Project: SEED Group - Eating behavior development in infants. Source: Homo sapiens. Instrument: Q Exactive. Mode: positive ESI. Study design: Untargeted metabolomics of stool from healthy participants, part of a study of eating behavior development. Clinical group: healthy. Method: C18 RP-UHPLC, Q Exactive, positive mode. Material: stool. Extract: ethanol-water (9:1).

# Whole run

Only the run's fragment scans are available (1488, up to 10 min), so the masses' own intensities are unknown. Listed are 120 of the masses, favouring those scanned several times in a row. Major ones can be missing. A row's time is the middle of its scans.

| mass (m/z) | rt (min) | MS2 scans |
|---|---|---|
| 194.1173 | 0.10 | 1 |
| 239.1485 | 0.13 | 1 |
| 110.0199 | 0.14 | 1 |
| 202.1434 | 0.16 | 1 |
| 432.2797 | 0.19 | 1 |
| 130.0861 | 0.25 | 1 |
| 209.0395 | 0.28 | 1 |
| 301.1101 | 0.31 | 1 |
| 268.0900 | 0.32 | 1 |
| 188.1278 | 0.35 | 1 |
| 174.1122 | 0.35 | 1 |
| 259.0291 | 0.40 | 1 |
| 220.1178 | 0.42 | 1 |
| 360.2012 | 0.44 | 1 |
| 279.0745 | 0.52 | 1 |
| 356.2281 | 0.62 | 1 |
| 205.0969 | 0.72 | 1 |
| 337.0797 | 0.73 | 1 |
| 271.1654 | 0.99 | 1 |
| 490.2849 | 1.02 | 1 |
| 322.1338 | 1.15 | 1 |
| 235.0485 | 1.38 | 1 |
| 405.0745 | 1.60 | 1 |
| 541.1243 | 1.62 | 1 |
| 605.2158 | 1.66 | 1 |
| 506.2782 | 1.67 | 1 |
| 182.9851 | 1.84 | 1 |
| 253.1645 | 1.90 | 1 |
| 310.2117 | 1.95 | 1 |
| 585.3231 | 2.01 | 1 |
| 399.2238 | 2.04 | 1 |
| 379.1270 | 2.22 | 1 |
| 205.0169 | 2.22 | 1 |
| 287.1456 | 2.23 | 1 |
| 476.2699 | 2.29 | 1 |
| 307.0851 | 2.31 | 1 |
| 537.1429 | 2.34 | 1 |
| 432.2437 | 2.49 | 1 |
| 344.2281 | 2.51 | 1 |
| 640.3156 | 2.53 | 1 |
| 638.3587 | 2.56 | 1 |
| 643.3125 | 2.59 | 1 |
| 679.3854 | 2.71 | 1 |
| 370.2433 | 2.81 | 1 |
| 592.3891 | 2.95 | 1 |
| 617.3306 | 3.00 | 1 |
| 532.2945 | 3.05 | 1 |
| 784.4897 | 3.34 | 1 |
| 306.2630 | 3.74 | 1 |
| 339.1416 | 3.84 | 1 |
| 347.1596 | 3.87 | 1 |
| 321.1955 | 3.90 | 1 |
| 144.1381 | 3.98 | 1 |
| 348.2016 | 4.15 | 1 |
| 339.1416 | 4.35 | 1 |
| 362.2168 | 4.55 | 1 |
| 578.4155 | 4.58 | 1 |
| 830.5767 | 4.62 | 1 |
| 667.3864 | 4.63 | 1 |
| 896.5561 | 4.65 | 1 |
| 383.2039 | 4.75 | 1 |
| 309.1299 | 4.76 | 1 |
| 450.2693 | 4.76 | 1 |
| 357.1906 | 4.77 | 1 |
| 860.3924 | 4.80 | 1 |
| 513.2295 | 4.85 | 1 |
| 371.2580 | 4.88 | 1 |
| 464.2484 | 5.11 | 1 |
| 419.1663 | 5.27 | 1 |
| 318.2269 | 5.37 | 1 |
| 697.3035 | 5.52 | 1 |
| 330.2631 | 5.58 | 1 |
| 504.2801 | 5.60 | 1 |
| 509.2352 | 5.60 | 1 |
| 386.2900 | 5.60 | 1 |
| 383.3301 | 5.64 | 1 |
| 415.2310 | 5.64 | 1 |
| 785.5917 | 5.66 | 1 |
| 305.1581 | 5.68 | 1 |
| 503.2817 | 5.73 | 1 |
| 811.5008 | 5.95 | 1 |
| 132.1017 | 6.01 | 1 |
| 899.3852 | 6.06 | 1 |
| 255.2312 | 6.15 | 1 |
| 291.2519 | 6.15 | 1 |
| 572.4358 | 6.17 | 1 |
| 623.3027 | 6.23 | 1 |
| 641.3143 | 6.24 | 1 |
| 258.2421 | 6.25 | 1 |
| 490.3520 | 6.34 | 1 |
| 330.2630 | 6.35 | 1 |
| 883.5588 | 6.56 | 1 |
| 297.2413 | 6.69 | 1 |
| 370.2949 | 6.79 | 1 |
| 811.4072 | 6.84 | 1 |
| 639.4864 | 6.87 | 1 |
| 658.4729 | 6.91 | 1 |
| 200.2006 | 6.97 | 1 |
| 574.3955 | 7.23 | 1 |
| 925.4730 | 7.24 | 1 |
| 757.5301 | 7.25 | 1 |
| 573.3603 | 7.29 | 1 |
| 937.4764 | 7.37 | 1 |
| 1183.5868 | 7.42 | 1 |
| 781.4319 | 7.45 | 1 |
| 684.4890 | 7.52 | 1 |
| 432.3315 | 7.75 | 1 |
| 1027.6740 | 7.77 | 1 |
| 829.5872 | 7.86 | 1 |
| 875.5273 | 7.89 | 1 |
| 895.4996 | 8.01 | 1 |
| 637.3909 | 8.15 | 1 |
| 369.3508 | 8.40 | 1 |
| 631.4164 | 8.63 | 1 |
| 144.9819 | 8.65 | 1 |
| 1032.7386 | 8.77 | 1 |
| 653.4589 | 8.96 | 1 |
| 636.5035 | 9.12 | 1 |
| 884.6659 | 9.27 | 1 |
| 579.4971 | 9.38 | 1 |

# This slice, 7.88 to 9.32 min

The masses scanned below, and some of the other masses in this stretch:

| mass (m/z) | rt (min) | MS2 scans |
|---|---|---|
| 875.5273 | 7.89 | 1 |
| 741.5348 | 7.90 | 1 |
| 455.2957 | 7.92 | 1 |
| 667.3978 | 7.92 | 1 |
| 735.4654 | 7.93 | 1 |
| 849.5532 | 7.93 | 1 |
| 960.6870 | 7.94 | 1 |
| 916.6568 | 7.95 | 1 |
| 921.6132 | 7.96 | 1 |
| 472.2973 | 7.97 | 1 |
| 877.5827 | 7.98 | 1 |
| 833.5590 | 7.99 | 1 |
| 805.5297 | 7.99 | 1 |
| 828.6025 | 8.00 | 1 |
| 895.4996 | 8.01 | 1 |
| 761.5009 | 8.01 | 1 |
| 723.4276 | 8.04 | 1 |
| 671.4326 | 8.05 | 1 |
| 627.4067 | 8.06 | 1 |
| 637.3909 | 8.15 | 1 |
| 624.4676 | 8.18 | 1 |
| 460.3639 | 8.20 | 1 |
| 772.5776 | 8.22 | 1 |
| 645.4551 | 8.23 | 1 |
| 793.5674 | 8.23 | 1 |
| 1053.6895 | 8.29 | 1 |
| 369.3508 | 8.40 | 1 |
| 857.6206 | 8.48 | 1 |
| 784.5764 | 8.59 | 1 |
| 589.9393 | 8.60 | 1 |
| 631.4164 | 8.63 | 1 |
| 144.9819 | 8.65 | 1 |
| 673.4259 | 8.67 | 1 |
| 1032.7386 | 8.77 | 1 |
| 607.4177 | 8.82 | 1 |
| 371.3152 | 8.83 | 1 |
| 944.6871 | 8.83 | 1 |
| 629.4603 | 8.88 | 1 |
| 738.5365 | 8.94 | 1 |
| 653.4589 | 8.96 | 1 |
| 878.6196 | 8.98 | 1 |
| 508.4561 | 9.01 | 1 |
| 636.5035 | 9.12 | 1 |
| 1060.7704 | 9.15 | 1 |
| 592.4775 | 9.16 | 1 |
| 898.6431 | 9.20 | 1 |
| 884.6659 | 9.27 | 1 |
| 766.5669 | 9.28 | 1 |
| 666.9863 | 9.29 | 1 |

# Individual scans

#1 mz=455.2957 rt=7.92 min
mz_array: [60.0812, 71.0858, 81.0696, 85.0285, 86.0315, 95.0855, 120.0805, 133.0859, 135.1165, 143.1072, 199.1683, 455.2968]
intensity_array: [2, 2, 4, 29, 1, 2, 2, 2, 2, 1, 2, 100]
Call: By mass alone: 135.1165 C10H15+, 120.0805 C8H10N+, 95.0855 C7H11+, 85.0285 C4H5O2+, 81.0696 C6H9+, 71.0858 C5H11+, 60.0812 C3H10N+. Possible markers: 85.0285 (the acylcarnitine marker). Tentative formulas, best first: C20H43N2O9+ 0.48. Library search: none.

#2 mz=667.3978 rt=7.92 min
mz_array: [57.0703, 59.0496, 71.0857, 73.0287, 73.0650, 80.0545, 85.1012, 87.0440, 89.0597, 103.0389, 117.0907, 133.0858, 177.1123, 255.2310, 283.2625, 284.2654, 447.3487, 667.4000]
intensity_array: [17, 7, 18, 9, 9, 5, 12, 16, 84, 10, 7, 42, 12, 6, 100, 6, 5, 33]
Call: By mass alone: 103.0389 C4H7O3+, 89.0597 C4H9O2+, 87.0440 C4H7O2+, 85.1012 C6H13+, 73.0650 C4H9O+, 73.0287 C3H5O2+, 71.0857 C5H11+, 59.0496 C3H7O+, 57.0703 C4H9+. Possible markers: 89.0597 (polyethylene glycol unit). Formula: undetermined. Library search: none.

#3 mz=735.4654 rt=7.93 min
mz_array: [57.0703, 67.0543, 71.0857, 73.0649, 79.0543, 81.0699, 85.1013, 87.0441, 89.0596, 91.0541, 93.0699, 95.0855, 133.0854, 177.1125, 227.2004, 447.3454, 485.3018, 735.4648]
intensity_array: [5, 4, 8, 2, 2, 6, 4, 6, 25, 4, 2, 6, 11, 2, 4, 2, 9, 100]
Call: Tentative composition C36H72KO12+. This ion alone may not settle the call. Estimated probability 0.56.
Fragment ions:
735.4648 precursor
227.2004 C14H27O2+
177.1125 C8H17O4+
95.0855 C7H11+
93.0699 C7H9+
91.0541 C7H7+
89.0596 C4H9O2+
87.0441 C4H7O2+
85.1013 C6H13+
81.0699 C6H9+
79.0543 C6H7+
73.0649 C4H9O+
71.0857 C5H11+
67.0543 C5H7+
57.0703 C4H9+

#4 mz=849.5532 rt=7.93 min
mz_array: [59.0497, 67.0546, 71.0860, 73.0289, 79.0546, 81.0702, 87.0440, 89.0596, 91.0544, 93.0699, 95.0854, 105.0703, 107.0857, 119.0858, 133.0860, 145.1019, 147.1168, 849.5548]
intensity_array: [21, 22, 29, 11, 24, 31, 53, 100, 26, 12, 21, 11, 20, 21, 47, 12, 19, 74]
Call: [M+Na]+ of C42H82O15; a weak lead is CCCCCCCCCC(=O)OCCOCCOCCOCCOCCOCCOCCOCCOCCOCCOCCOCCOC(=O)CCCCCCC or something close to it. This ion alone may not settle the call. Estimated probability 0.51.
Fragment ions:
849.5548 precursor
147.1168 C11H15+
145.1019 C11H13+
119.0858 C9H11+
107.0857 C8H11+
105.0703 C8H9+
95.0854 C7H11+
93.0699 C7H9+
91.0544 C7H7+
89.0596 C4H9O2+
87.0440 C4H7O2+
81.0702 C6H9+
79.0546 C6H7+
73.0289 C3H5O2+
71.0860 C5H11+
67.0546 C5H7+
59.0497 C3H7O+

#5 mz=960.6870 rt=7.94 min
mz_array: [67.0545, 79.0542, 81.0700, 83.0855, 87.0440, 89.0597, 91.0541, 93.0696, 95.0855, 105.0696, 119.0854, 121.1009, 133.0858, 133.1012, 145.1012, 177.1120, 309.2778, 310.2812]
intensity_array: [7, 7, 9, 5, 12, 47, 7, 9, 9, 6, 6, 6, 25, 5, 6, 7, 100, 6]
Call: By mass alone: 145.1012 C11H13+, 121.1009 C9H13+, 119.0854 C9H11+, 105.0696 C8H9+, 95.0855 C7H11+, 93.0696 C7H9+, 91.0541 C7H7+, 89.0597 C4H9O2+, 87.0440 C4H7O2+, 83.0855 C6H11+, 81.0700 C6H9+, 79.0542 C6H7+, 67.0545 C5H7+. Possible markers: 89.0597 (polyethylene glycol unit). Formula: undetermined. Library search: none.

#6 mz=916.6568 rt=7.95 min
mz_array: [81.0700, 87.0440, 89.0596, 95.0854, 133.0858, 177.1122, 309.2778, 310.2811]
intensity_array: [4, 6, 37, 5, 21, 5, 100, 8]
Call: Likely CCCCCCCCC=CCCCCCCCC(=O)OCCOCCOCCOCCOCCOCCOCCOCCOCCOCCOCCOCCOCCOCCO or a close isomer (C46H90O16, [M+NH4]+). Estimated probability 0.74.
Fragment ions:
309.2778 C20H37O2+
177.1122 C8H17O4+
95.0854 C7H11+
89.0596 C4H9O2+
87.0440 C4H7O2+
81.0700 C6H9+

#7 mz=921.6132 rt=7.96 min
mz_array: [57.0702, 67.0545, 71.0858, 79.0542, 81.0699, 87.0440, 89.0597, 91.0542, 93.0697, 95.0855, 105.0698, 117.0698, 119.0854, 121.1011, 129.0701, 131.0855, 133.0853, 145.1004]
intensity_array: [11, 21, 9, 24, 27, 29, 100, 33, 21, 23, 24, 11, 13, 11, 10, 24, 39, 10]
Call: Comes out with scan 6, and together they fit one molecule, C46H90O16, as [M+NH4]+ there and [M+Na]+ here. [M+Na]+ of C46H90O16; a weak lead is CCCCCCCCC=CCCCCCCCC(=O)OCCOCCOCCOCCOCCOCCOCCOCCOCCOCCOCCOCCOCCOCCO or something close to it. This ion alone may not settle the call. Estimated probability 0.66.
Fragment ions:
145.1004 C11H13+
131.0855 C10H11+
129.0701 C10H9+
121.1011 C9H13+
119.0854 C9H11+
117.0698 C9H9+
105.0698 C8H9+
95.0855 C7H11+
93.0697 C7H9+
91.0542 C7H7+
89.0597 C4H9O2+
87.0440 C4H7O2+
81.0699 C6H9+
79.0542 C6H7+
71.0858 C5H11+
67.0545 C5H7+
57.0702 C4H9+

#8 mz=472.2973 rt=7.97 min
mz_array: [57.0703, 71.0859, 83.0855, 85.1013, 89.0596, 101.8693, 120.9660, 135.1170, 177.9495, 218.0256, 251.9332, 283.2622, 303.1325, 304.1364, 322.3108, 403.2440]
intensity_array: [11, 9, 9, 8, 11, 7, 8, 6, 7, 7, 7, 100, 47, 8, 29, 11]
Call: By mass alone: 135.1170 C10H15+, 89.0596 C4H9O2+, 85.1013 C6H13+, 83.0855 C6H11+, 71.0859 C5H11+, 57.0703 C4H9+. Formula: undetermined. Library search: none.

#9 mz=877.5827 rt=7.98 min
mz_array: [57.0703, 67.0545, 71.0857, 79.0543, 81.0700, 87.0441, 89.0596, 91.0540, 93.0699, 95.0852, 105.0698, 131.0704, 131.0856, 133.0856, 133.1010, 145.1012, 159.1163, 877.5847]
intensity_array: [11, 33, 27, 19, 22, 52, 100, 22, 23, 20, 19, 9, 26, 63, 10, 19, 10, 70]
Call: Tentative composition C44H86NaO15+. This ion alone may not settle the call. Estimated probability 0.57.
Fragment ions:
877.5847 precursor
159.1163 C12H15+
145.1012 C11H13+
131.0856 C10H11+
131.0704 C6H11O3+
105.0698 C8H9+
95.0852 C7H11+
93.0699 C7H9+
91.0540 C7H7+
89.0596 C4H9O2+
87.0441 C4H7O2+
81.0700 C6H9+
79.0543 C6H7+
71.0857 C5H11+
67.0545 C5H7+
57.0703 C4H9+

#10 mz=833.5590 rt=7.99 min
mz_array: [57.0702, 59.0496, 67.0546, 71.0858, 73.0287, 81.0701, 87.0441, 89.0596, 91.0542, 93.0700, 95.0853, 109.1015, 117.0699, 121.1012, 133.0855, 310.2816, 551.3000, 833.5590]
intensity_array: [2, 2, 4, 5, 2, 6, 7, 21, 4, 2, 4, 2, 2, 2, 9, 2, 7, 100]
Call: Likely formula C42H82O14 ([M+Na]+, ion C42H82NaO14+). This ion alone may not settle the call. Estimated probability 0.71.
Fragment ions:
833.5590 precursor
121.1012 C9H13+
117.0699 C9H9+
109.1015 C8H13+
95.0853 C7H11+
93.0700 C7H9+
91.0542 C7H7+
89.0596 C4H9O2+
87.0441 C4H7O2+
81.0701 C6H9+
73.0287 C3H5O2+
71.0858 C5H11+
67.0546 C5H7+
59.0496 C3H7O+
57.0702 C4H9+

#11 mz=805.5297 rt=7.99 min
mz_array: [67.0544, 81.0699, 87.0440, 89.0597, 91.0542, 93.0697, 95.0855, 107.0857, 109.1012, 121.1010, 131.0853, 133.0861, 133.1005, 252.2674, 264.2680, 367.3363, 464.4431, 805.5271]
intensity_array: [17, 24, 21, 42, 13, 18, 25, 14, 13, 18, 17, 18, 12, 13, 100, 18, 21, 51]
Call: Likely formula C40H78O14 ([M+Na]+, ion C40H78NaO14+). This ion alone may not settle the call. Estimated probability 0.85.
Fragment ions:
805.5271 precursor
367.3363 C27H43+
131.0853 C10H11+
121.1010 C9H13+
109.1012 C8H13+
107.0857 C8H11+
95.0855 C7H11+
93.0697 C7H9+
91.0542 C7H7+
89.0597 C4H9O2+
87.0440 C4H7O2+
81.0699 C6H9+
67.0544 C5H7+

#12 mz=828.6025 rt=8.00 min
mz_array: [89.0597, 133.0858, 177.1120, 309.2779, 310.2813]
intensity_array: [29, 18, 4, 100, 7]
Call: Appears at about the same time as scan 10, and together they fit one molecule, C42H82O14, as [M+Na]+ there and [M+NH4]+ here. [M+NH4]+ of C42H82O14; a weak lead is CCCCCCCCC=CCCCCCCCC(=O)OCCOCCOCCOCCOCCOCCOCCOCCOCCOCCOCCOCCO or something close to it. Estimated probability 0.69.
Fragment ions:
309.2779 C20H37O2+
177.1120 C8H17O4+
89.0597 C4H9O2+

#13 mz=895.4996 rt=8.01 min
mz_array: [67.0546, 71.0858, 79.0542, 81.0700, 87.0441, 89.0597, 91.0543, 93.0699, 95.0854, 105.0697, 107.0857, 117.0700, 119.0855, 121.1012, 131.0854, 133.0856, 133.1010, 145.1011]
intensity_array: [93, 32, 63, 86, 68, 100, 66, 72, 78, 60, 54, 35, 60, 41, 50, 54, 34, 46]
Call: By mass alone: 145.1011 C11H13+, 131.0854 C10H11+, 121.1012 C9H13+, 119.0855 C9H11+, 117.0700 C9H9+, 107.0857 C8H11+, 105.0697 C8H9+, 95.0854 C7H11+, 93.0699 C7H9+, 91.0543 C7H7+, 89.0597 C4H9O2+, 87.0441 C4H7O2+, 81.0700 C6H9+, 79.0542 C6H7+, 71.0858 C5H11+, 67.0546 C5H7+. Possible markers: 91.0543 (benzyl or tropylium), 89.0597 (polyethylene glycol unit). Formula: undetermined. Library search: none.

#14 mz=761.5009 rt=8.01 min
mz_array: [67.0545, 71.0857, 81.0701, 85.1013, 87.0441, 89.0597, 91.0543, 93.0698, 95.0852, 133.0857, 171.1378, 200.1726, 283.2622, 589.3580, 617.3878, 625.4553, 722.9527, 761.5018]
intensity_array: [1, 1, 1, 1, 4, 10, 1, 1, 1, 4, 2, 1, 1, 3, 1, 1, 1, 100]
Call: [M+Na]+ of C38H74O13; a weak lead is CCCCCCCCCCCC(=O)OCCOCCOCCOCCOCCOCCOCCOCCOCCOCCOC(=O)CCCCC or something close to it. This ion alone may not settle the call. Estimated probability 0.63.
Fragment ions:
761.5018 precursor
617.3878 C30H58NaO11+
589.3580 C28H54NaO11+
283.2622 C18H35O2+
171.1378 C10H19O2+
95.0852 C7H11+
93.0698 C7H9+
91.0543 C7H7+
89.0597 C4H9O2+
87.0441 C4H7O2+
85.1013 C6H13+
81.0701 C6H9+
71.0857 C5H11+
67.0545 C5H7+

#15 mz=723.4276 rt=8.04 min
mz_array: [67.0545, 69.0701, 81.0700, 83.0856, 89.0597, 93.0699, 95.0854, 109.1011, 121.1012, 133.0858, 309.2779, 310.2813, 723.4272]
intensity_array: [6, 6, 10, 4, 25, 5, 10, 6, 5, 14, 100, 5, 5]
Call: Tentative composition C39H63O12+. A better scan would help confirm this. Estimated probability 0.52.
Fragment ions:
723.4272 precursor
309.2779 C20H37O2+
121.1012 C9H13+
109.1011 C8H13+
95.0854 C7H11+
93.0699 C7H9+
89.0597 C4H9O2+
83.0856 C6H11+
81.0700 C6H9+
69.0701 C5H9+
67.0545 C5H7+

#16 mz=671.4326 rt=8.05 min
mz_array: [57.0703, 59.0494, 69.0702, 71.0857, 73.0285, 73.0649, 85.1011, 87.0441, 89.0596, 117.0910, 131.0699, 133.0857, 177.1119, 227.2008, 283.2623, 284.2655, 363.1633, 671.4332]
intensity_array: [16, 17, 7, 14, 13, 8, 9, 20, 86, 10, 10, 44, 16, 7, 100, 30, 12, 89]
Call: Tentative composition C34H64NaO11+. Estimated probability 0.68.
Fragment ions:
671.4332 precursor
283.2623 C18H35O2+
227.2008 C14H27O2+
177.1119 C8H17O4+
131.0699 C6H11O3+
117.0910 C6H13O2+
89.0596 C4H9O2+
87.0441 C4H7O2+
85.1011 C6H13+
73.0649 C4H9O+
73.0285 C3H5O2+
71.0857 C5H11+
69.0702 C5H9+
59.0494 C3H7O+
57.0703 C4H9+
Ranked candidates for C34H64O11 [M+Na]+:
CCCCCCCCC=CCCCCCCCC(=O)OCCOCCOCCOCCOCCOCCOCCOCC(=O)O (in silico) 17%
other 83%

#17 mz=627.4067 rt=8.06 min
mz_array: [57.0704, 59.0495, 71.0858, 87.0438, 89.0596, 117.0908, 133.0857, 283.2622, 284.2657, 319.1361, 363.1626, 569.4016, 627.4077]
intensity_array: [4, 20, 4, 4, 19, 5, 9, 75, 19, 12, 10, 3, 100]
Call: Tentative composition C32H60NaO10+. Estimated probability 0.59.
Fragment ions:
627.4077 precursor
363.1626 C14H28NaO9+
319.1361 C12H24NaO8+
283.2622 C18H35O2+
117.0908 C6H13O2+
89.0596 C4H9O2+
87.0438 C4H7O2+
71.0858 C5H11+
59.0495 C3H7O+
57.0704 C4H9+
Ranked candidates for C32H60O10 [M+Na]+:
Tween 80, CCCCCCCCC=CCCCCCCCC(=O)OCCOCC(OCCO)C1OCC(OCCO)C1OCCO 14%
CCCCCCCCC=CCCCCCCCC(=O)OCCOCCOCCOCCOCCOCCOCC(=O)O (in silico) 3%
other 83%

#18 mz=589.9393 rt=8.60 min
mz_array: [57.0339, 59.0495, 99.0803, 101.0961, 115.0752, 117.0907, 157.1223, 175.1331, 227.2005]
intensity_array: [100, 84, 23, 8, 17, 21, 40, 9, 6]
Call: By mass alone: 157.1223 C9H17O2+, 117.0907 C6H13O2+, 115.0752 C6H11O2+, 101.0961 C6H13O+, 99.0803 C6H11O+, 59.0495 C3H7O+, 57.0339 C3H5O+. Formula: undetermined. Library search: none.

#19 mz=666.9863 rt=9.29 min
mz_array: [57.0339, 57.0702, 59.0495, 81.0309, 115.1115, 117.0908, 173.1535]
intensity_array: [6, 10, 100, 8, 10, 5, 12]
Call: By mass alone: 173.1535 C10H21O2+, 117.0908 C6H13O2+, 115.1115 C7H15O+, 59.0495 C3H7O+, 57.0702 C4H9+, 57.0339 C3H5O+. Formula: undetermined. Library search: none.

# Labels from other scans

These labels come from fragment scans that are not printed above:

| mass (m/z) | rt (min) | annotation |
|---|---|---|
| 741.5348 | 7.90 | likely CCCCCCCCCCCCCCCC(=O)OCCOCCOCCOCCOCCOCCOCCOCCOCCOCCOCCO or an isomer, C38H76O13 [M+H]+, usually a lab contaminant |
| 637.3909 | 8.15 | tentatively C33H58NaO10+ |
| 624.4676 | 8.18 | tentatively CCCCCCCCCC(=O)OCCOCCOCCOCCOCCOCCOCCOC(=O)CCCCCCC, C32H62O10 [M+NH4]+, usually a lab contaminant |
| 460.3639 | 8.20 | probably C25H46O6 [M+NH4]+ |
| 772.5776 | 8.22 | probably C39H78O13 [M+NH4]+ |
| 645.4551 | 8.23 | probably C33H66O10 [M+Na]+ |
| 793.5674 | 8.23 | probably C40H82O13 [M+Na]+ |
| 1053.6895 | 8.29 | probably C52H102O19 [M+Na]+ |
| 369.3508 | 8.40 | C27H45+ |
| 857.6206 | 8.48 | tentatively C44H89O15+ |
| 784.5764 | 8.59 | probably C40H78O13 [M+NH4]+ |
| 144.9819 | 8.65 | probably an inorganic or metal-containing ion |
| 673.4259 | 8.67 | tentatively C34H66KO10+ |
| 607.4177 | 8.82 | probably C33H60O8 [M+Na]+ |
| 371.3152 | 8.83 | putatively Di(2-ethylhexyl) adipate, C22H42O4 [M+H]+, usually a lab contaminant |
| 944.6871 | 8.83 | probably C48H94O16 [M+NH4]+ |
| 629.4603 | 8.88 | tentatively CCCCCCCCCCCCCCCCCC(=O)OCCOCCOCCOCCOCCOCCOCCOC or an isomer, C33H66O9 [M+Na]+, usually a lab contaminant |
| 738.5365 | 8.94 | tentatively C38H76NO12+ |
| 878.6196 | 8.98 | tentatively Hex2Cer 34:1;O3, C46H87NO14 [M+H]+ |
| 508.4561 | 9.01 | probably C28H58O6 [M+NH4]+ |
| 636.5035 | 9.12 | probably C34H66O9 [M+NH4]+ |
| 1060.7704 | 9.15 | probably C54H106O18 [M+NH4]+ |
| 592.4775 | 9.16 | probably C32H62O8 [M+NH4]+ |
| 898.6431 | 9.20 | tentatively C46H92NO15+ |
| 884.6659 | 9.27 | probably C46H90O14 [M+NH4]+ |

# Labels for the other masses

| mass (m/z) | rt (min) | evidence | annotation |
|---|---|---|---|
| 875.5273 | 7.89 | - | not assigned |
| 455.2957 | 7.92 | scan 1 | not assigned |
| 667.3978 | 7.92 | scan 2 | not assigned |
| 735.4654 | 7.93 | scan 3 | tentatively C36H72KO12+ |
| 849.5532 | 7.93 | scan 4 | tentatively CCCCCCCCCC(=O)OCCOCCOCCOCCOCCOCCOCCOCCOCCOCCOCCOCCOC(=O)CCCCCCC or an isomer, C42H82O15 [M+Na]+, usually a lab contaminant |
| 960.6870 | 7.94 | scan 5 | not assigned |
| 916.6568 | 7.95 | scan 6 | likely CCCCCCCCC=CCCCCCCCC(=O)OCCOCCOCCOCCOCCOCCOCCOCCOCCOCCOCCOCCOCCOCCO or an isomer, C46H90O16 [M+NH4]+, usually a lab contaminant |
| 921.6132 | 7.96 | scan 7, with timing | probably [M+Na]+ of the molecule that gives 916.6568 (C46H90O16), usually a lab contaminant |
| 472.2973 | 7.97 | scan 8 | not assigned |
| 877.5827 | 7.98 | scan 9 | tentatively C44H86NaO15+ |
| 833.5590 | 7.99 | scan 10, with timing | probably [M+Na]+ of the molecule that gives 828.6025 (C42H82O14), usually a lab contaminant |
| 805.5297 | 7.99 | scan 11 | probably C40H78O14 [M+Na]+, in a PEG-type series, so probably a contaminant |
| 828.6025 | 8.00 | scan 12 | tentatively CCCCCCCCC=CCCCCCCCC(=O)OCCOCCOCCOCCOCCOCCOCCOCCOCCOCCOCCOCCO or an isomer, C42H82O14 [M+NH4]+, usually a lab contaminant |
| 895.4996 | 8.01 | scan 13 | not assigned |
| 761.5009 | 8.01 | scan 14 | tentatively CCCCCCCCCCCC(=O)OCCOCCOCCOCCOCCOCCOCCOCCOCCOCCOC(=O)CCCCC or an isomer, C38H74O13 [M+Na]+, usually a lab contaminant |
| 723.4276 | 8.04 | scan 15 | tentatively C39H63O12+ |
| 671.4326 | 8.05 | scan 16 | tentatively C34H64NaO11+ |
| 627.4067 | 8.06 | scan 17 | tentatively C32H60NaO10+ |
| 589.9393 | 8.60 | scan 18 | not assigned |
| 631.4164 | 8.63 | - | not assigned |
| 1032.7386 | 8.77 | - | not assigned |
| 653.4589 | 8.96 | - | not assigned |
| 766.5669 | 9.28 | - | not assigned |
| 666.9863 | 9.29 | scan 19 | not assigned |

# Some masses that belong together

- At 7.95 min, 2 masses probably come from one molecule, likely CCCCCCCCC=CCCCCCCCC(=O)OCCOCCOCCOCCOCCOCCOCCOCCOCCOCCOCCOCCOCCOCCO or an isomer (C46H90O16), usually a lab contaminant: 916.6568 [M+NH4]+ and 921.6132 [M+Na]+.
- At 8.00 min, 2 masses probably come from one molecule, tentatively CCCCCCCCC=CCCCCCCCC(=O)OCCOCCOCCOCCOCCOCCOCCOCCOCCOCCOCCOCCO or an isomer (C42H82O14), usually a lab contaminant: 828.6025 [M+NH4]+ and 833.5590 [M+Na]+.